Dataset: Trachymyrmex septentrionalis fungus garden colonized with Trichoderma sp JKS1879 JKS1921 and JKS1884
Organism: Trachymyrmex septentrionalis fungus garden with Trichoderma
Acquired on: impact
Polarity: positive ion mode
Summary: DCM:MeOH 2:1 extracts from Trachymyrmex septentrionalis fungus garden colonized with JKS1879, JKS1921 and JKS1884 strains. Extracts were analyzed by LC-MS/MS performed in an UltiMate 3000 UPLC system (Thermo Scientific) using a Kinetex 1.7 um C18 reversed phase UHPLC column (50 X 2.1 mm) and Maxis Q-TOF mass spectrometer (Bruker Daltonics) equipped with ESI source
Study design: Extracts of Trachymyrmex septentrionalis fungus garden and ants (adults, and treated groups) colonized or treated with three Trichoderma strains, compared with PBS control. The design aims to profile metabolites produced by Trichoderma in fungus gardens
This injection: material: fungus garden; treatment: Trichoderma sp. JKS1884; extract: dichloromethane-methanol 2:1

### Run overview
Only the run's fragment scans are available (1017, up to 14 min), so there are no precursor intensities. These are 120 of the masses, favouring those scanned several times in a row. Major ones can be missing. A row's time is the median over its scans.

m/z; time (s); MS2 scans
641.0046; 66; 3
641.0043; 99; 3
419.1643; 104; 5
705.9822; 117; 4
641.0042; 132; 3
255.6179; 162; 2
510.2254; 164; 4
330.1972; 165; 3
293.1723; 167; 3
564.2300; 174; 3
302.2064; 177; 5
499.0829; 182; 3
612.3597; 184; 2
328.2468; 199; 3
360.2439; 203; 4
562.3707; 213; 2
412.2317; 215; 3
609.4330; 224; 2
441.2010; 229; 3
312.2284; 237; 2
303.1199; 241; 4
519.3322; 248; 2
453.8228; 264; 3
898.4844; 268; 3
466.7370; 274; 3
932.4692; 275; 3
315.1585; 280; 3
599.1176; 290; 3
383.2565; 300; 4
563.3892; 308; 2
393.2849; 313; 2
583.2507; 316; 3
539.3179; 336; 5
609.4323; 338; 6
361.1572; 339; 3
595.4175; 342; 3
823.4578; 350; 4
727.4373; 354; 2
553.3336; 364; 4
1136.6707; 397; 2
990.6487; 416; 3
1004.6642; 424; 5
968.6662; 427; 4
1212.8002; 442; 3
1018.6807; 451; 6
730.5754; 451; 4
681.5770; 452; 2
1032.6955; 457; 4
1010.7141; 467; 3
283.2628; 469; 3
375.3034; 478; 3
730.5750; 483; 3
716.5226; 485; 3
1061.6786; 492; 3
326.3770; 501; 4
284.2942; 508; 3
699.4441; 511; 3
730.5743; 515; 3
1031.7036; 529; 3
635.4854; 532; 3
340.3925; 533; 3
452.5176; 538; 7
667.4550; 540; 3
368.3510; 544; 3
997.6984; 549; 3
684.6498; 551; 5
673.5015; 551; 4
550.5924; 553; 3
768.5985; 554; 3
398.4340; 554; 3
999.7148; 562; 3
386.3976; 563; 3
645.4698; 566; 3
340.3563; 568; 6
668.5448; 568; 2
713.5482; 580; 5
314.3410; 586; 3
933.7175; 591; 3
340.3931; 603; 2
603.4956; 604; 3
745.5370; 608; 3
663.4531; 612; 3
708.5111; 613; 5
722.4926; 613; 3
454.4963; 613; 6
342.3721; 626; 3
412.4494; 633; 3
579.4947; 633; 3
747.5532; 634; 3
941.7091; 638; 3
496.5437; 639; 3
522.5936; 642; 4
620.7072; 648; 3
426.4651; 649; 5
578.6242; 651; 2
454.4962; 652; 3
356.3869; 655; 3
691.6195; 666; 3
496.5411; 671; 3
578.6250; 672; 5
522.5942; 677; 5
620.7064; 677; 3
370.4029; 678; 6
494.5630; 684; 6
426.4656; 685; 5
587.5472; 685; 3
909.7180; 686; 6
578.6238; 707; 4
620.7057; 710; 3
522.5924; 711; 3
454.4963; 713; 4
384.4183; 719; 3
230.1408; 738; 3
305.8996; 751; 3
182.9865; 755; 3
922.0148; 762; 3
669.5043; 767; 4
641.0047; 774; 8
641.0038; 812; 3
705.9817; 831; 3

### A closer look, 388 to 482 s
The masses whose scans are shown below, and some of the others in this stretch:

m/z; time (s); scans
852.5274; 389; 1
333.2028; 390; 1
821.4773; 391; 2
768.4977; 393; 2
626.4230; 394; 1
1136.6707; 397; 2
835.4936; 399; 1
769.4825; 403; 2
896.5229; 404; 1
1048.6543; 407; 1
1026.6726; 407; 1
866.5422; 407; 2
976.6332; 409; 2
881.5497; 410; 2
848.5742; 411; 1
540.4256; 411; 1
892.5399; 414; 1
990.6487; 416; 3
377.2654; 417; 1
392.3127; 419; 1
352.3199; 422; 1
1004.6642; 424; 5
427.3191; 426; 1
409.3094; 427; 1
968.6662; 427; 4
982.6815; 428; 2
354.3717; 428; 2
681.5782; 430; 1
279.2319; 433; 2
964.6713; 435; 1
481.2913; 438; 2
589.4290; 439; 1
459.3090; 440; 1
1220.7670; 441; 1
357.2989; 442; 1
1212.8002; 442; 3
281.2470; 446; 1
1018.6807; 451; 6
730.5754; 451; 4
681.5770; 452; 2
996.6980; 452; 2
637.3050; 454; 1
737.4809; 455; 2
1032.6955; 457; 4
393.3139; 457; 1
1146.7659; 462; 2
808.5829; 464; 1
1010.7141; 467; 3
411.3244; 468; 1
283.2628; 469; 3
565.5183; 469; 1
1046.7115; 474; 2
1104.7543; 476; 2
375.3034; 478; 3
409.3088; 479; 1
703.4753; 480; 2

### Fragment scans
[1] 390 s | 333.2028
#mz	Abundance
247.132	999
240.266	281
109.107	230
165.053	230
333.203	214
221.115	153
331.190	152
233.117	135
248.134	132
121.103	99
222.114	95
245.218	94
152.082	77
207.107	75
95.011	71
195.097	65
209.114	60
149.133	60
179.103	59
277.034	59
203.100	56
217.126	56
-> Tentative composition C18H30NaO4+.
Peaks:
- 333.203 = precursor
- 247.132 = C13H20NaO3+
- 233.117 = C12H18NaO3+
- 221.115 = C11H18NaO3+
- 165.053 = C7H10NaO3+
- 149.133 = C11H17+
- 121.103 = C9H13+
- 95.011 = C3H4NaO2+

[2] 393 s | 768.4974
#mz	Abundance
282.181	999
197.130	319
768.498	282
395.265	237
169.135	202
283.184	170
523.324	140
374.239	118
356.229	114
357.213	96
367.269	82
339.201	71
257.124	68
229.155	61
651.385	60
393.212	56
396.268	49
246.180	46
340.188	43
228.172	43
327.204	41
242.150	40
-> Tentative composition C36H66N9O9+.
Peaks:
- 768.498 = precursor
- 651.385 = C30H51N8O8+
- 229.155 = C11H21N2O3+
- 228.172 = C11H22N3O2+
- 197.130 = C10H17N2O2+
- 169.135 = C9H17N2O+

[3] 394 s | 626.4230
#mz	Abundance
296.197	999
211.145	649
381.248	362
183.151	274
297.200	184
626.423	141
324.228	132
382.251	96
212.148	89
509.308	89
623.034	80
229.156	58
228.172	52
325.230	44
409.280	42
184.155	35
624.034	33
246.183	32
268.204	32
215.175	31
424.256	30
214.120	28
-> Tentative composition C30H56N7O7+.
Possible structures for C30H55N7O7 [M+H]+ (probability):
- CC(C)CC(CO)NC(=O)C(CCC(N)=O)NC(=O)C(C)(C)NC(=O)C(C)(C)NC(=O)C(CC(C)C)NC(=O)C1CCCN1 (in silico) (0.10)
- none of these (0.90)
Peaks:
- 626.423 = precursor
- 509.308 = C24H41N6O6+
- 381.248 = C14H33N6O6+
- 229.156 = C11H21N2O3+
- 228.172 = C11H22N3O2+
- 211.145 = C11H19N2O2+
- 183.151 = C10H19N2O+

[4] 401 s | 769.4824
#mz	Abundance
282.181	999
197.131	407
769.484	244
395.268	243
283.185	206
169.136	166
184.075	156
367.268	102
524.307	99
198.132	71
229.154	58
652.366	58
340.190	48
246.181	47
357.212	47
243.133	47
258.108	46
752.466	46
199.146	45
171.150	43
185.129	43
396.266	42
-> Tentative composition C36H65N8O10+.
Peaks:
- 769.484 = precursor
- 652.366 = C30H50N7O9+
- 396.266 = C24H34N3O2+
- 199.146 = C10H19N2O2+
- 185.129 = C9H17N2O2+
- 171.150 = C9H19N2O+

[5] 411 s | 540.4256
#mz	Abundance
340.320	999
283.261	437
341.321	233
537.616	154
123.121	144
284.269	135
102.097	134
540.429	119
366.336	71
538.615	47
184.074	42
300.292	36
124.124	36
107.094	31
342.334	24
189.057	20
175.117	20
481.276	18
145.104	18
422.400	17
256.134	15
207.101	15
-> Ion formula C31H58NO6+; adduct and structure open. This scan alone may not settle the call.

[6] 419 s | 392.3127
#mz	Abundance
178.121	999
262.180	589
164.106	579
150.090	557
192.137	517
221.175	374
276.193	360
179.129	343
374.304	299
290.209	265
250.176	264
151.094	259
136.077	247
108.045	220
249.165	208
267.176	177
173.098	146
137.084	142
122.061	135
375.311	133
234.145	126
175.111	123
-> Mass differences fit H2O to 374.304. Fragments with one fitting formula: 122.061 C7H8NO+. Tentative formulas, best first: C19H42N3O5+ 0.33. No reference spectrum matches.

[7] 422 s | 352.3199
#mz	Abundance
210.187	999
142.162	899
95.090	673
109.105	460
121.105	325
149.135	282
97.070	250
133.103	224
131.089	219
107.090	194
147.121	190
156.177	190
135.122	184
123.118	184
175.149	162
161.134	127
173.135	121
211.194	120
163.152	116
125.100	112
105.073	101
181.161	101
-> Tentative composition C22H42NO2+. This scan alone may not settle the call. Much of the strong signal is not assigned to this ion.

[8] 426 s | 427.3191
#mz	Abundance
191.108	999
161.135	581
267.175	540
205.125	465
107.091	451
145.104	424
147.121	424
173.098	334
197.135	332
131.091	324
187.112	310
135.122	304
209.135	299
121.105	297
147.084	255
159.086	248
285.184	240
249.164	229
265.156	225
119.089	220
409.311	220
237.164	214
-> Ion formula C28H43O3+; adduct and structure open. Much of the strong signal is not assigned to this ion.

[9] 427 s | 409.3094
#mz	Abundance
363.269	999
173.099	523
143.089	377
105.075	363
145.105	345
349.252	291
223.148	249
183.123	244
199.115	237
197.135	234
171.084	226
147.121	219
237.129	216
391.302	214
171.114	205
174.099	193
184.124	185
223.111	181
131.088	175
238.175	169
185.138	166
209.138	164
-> Tentative composition C28H41O2+. Much of the strong signal is not assigned to this ion.

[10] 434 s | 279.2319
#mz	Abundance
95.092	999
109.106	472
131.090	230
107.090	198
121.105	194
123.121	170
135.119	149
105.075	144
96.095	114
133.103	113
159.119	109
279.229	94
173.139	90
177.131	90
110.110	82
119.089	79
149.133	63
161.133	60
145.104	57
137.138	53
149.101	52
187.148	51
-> Ion formula C18H31O2+; adduct and structure open. This scan alone may not settle the call. Much of the strong signal is not assigned to this ion.

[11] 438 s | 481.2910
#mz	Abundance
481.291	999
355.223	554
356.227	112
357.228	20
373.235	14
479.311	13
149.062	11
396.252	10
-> Tentative composition C28H42NaO5+. This scan alone may not settle the call.

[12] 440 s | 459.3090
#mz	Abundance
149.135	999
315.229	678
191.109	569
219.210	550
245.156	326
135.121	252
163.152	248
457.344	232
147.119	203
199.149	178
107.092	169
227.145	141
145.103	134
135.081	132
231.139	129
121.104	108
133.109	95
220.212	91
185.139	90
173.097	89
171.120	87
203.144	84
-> Fragments with one fitting formula: 147.119 C11H15+, 145.103 C11H13+. No formula scored well. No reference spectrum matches.

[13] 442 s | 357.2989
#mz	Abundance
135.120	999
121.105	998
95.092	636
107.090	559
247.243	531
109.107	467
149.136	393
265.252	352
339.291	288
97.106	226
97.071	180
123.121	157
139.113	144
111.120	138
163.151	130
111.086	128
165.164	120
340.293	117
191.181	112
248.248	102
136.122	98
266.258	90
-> Ion formula C21H41O4+; adduct and structure open. This scan alone may not settle the call. Much of the strong signal is not assigned to this ion.

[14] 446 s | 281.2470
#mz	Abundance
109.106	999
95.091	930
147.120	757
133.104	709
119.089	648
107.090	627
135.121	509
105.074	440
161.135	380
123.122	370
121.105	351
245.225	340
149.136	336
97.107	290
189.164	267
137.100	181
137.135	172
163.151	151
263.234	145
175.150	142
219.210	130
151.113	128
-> Ion formula C18H33O2+; adduct and structure open. This scan alone may not settle the call. Much of the strong signal is not assigned to this ion.

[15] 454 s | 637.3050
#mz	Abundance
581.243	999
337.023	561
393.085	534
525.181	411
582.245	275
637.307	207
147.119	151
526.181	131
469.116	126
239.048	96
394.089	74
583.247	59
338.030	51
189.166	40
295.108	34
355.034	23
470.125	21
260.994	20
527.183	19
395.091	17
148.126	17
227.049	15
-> Tentative composition C33H51O8P2+.
Possible structures for C33H50O8P2 [M+H]+ (probability):
- CC(C)(C)c1ccc(OP2(=O)OCC3(CO2)COP(=O)(Oc2ccc(C(C)(C)C)cc2C(C)(C)C)OC3)c(C(C)(C)C)c1 (0.47)
- none of these (0.53)
Peaks:
- 637.307 = precursor
- 581.243 = C29H43O8P2+
- 525.181 = C25H35O8P2+
- 393.085 = C15H23O8P2+
- 239.048 = C11H12O4P+
- 189.166 = C14H21+
- 147.119 = C11H15+

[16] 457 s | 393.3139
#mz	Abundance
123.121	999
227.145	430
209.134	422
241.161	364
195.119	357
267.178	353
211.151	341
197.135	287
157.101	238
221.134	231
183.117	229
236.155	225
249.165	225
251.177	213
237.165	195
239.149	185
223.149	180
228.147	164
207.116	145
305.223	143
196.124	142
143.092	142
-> Tentative composition C28H41O+.
Peaks:
- 267.178 = C19H23O+
- 249.165 = C19H21+
- 241.161 = C17H21O+
- 237.165 = C18H21+
- 236.155 = C18H20+•
- 227.145 = C16H19O+
- 223.149 = C17H19+
- 221.134 = C17H17+
- 211.151 = C16H19+
- 209.134 = C16H17+
- 197.135 = C15H17+
- 195.119 = C15H15+
- 183.117 = C14H15+
- 157.101 = C12H13+

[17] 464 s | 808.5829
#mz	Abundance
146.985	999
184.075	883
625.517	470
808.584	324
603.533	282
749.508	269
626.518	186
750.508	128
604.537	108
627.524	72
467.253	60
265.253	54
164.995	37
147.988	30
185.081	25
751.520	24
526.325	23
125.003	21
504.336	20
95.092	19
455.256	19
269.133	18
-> Tentative composition C44H84NNaO8P+. Class: Glycerophospholipids. This scan alone may not settle the call.
Peaks:
- 808.584 = precursor
- 750.508 = C40H74NNaO8P+
- 749.508 = C41H75NaO8P+
- 467.253 = C23H41NaO6P+
- 146.985 = C4H4O4P+

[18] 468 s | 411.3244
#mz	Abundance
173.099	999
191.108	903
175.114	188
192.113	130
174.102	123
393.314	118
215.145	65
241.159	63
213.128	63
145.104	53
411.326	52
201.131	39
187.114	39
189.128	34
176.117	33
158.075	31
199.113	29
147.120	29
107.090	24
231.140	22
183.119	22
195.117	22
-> Ion formula C28H43O2+; adduct and structure open. This scan alone may not settle the call. Much of the strong signal is not assigned to this ion.

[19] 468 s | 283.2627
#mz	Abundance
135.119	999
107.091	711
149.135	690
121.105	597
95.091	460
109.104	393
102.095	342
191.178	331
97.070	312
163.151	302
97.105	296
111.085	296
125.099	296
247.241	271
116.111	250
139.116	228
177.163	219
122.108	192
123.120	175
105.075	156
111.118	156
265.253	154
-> Tentative composition C18H35O2+. This scan alone may not settle the call. Much of the strong signal is not assigned to this ion.

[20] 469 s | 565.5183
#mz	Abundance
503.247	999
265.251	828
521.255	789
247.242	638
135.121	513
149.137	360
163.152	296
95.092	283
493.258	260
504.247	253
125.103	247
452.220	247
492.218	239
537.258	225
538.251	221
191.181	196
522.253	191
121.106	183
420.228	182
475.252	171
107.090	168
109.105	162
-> Tentative composition C36H69O4+.

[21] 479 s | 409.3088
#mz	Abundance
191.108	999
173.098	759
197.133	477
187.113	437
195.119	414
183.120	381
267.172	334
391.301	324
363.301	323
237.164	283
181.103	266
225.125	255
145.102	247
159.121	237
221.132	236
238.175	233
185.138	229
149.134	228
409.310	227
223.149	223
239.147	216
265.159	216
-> Tentative composition C28H41O2+.
Possible structures for C28H40O2 [M+H]+ (probability):
- Ganodermaside B, CC(C)C(C)C=CC(C)C1CC(O)C2=C3C=CC4=CC(=O)CCC4(C)C3CCC21C (0.14)
- gymnasterone C, CC(C)C(C)C=CC(C)C1CC(=O)C2=C3C=CC4=CC(O)CCC4(C)C3CCC21C (0.03)
- none of these (0.83)
Peaks:
- 409.310 = precursor
- 391.301 = C28H39O+
- 265.159 = C19H21O+
- 238.175 = C18H22+•
- 237.164 = C18H21+
- 223.149 = C17H19+
- 221.132 = C17H17+
- 197.133 = C15H17+
- 195.119 = C15H15+
- 191.108 = C12H15O2+
- 187.113 = C13H15O+
- 181.103 = C14H13+
- 173.098 = C12H13O+
- 149.134 = C11H17+
- 145.102 = C11H13+

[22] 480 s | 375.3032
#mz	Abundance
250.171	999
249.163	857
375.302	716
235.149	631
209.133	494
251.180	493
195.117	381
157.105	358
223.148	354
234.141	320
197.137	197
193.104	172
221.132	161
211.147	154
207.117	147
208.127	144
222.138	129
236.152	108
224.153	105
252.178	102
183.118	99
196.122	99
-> Tentative formulas, best first: C20H43N2O2S+ 0.40. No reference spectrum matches.

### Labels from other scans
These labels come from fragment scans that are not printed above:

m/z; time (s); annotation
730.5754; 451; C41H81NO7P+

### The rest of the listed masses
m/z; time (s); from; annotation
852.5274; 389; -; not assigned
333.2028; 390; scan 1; tentatively C18H30NaO4+
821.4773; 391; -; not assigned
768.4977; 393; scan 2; tentatively C36H66N9O9+
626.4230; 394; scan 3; tentatively C30H56N7O7+
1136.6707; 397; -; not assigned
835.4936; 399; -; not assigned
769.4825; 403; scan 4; tentatively C36H65N8O10+
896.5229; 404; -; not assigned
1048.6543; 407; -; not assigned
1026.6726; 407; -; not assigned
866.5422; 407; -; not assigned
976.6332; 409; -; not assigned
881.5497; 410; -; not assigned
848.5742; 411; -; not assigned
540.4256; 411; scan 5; probably C31H58NO6+
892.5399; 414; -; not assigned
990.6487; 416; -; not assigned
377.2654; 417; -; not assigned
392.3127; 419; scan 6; not assigned
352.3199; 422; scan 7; tentatively C22H42NO2+ (the spectrum may be mixed)
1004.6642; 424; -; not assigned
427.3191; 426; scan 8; probably C28H43O3+ (the spectrum may be mixed)
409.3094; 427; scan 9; tentatively C28H41O2+ (the spectrum may be mixed)
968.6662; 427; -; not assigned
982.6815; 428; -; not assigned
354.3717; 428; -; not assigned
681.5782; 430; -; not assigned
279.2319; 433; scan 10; probably C18H31O2+ (the spectrum may be mixed)
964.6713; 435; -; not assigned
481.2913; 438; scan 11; tentatively C28H42NaO5+
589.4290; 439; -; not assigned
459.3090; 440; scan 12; not assigned
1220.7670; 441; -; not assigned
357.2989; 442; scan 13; probably C21H41O4+ (the spectrum may be mixed)
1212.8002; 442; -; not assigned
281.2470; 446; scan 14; probably C18H33O2+ (the spectrum may be mixed)
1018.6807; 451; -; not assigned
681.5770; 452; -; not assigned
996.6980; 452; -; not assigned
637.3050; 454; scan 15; tentatively C33H51O8P2+
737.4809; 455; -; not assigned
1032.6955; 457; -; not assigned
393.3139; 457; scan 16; tentatively C28H41O+
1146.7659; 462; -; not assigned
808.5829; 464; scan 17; tentatively C44H84NNaO8P+
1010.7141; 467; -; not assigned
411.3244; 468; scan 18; probably C28H43O2+ (the spectrum may be mixed)
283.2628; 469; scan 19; tentatively C18H35O2+ (the spectrum may be mixed)
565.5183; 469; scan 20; tentatively C36H69O4+
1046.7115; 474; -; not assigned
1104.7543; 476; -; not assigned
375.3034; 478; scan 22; not assigned
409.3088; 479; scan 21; tentatively C28H41O2+
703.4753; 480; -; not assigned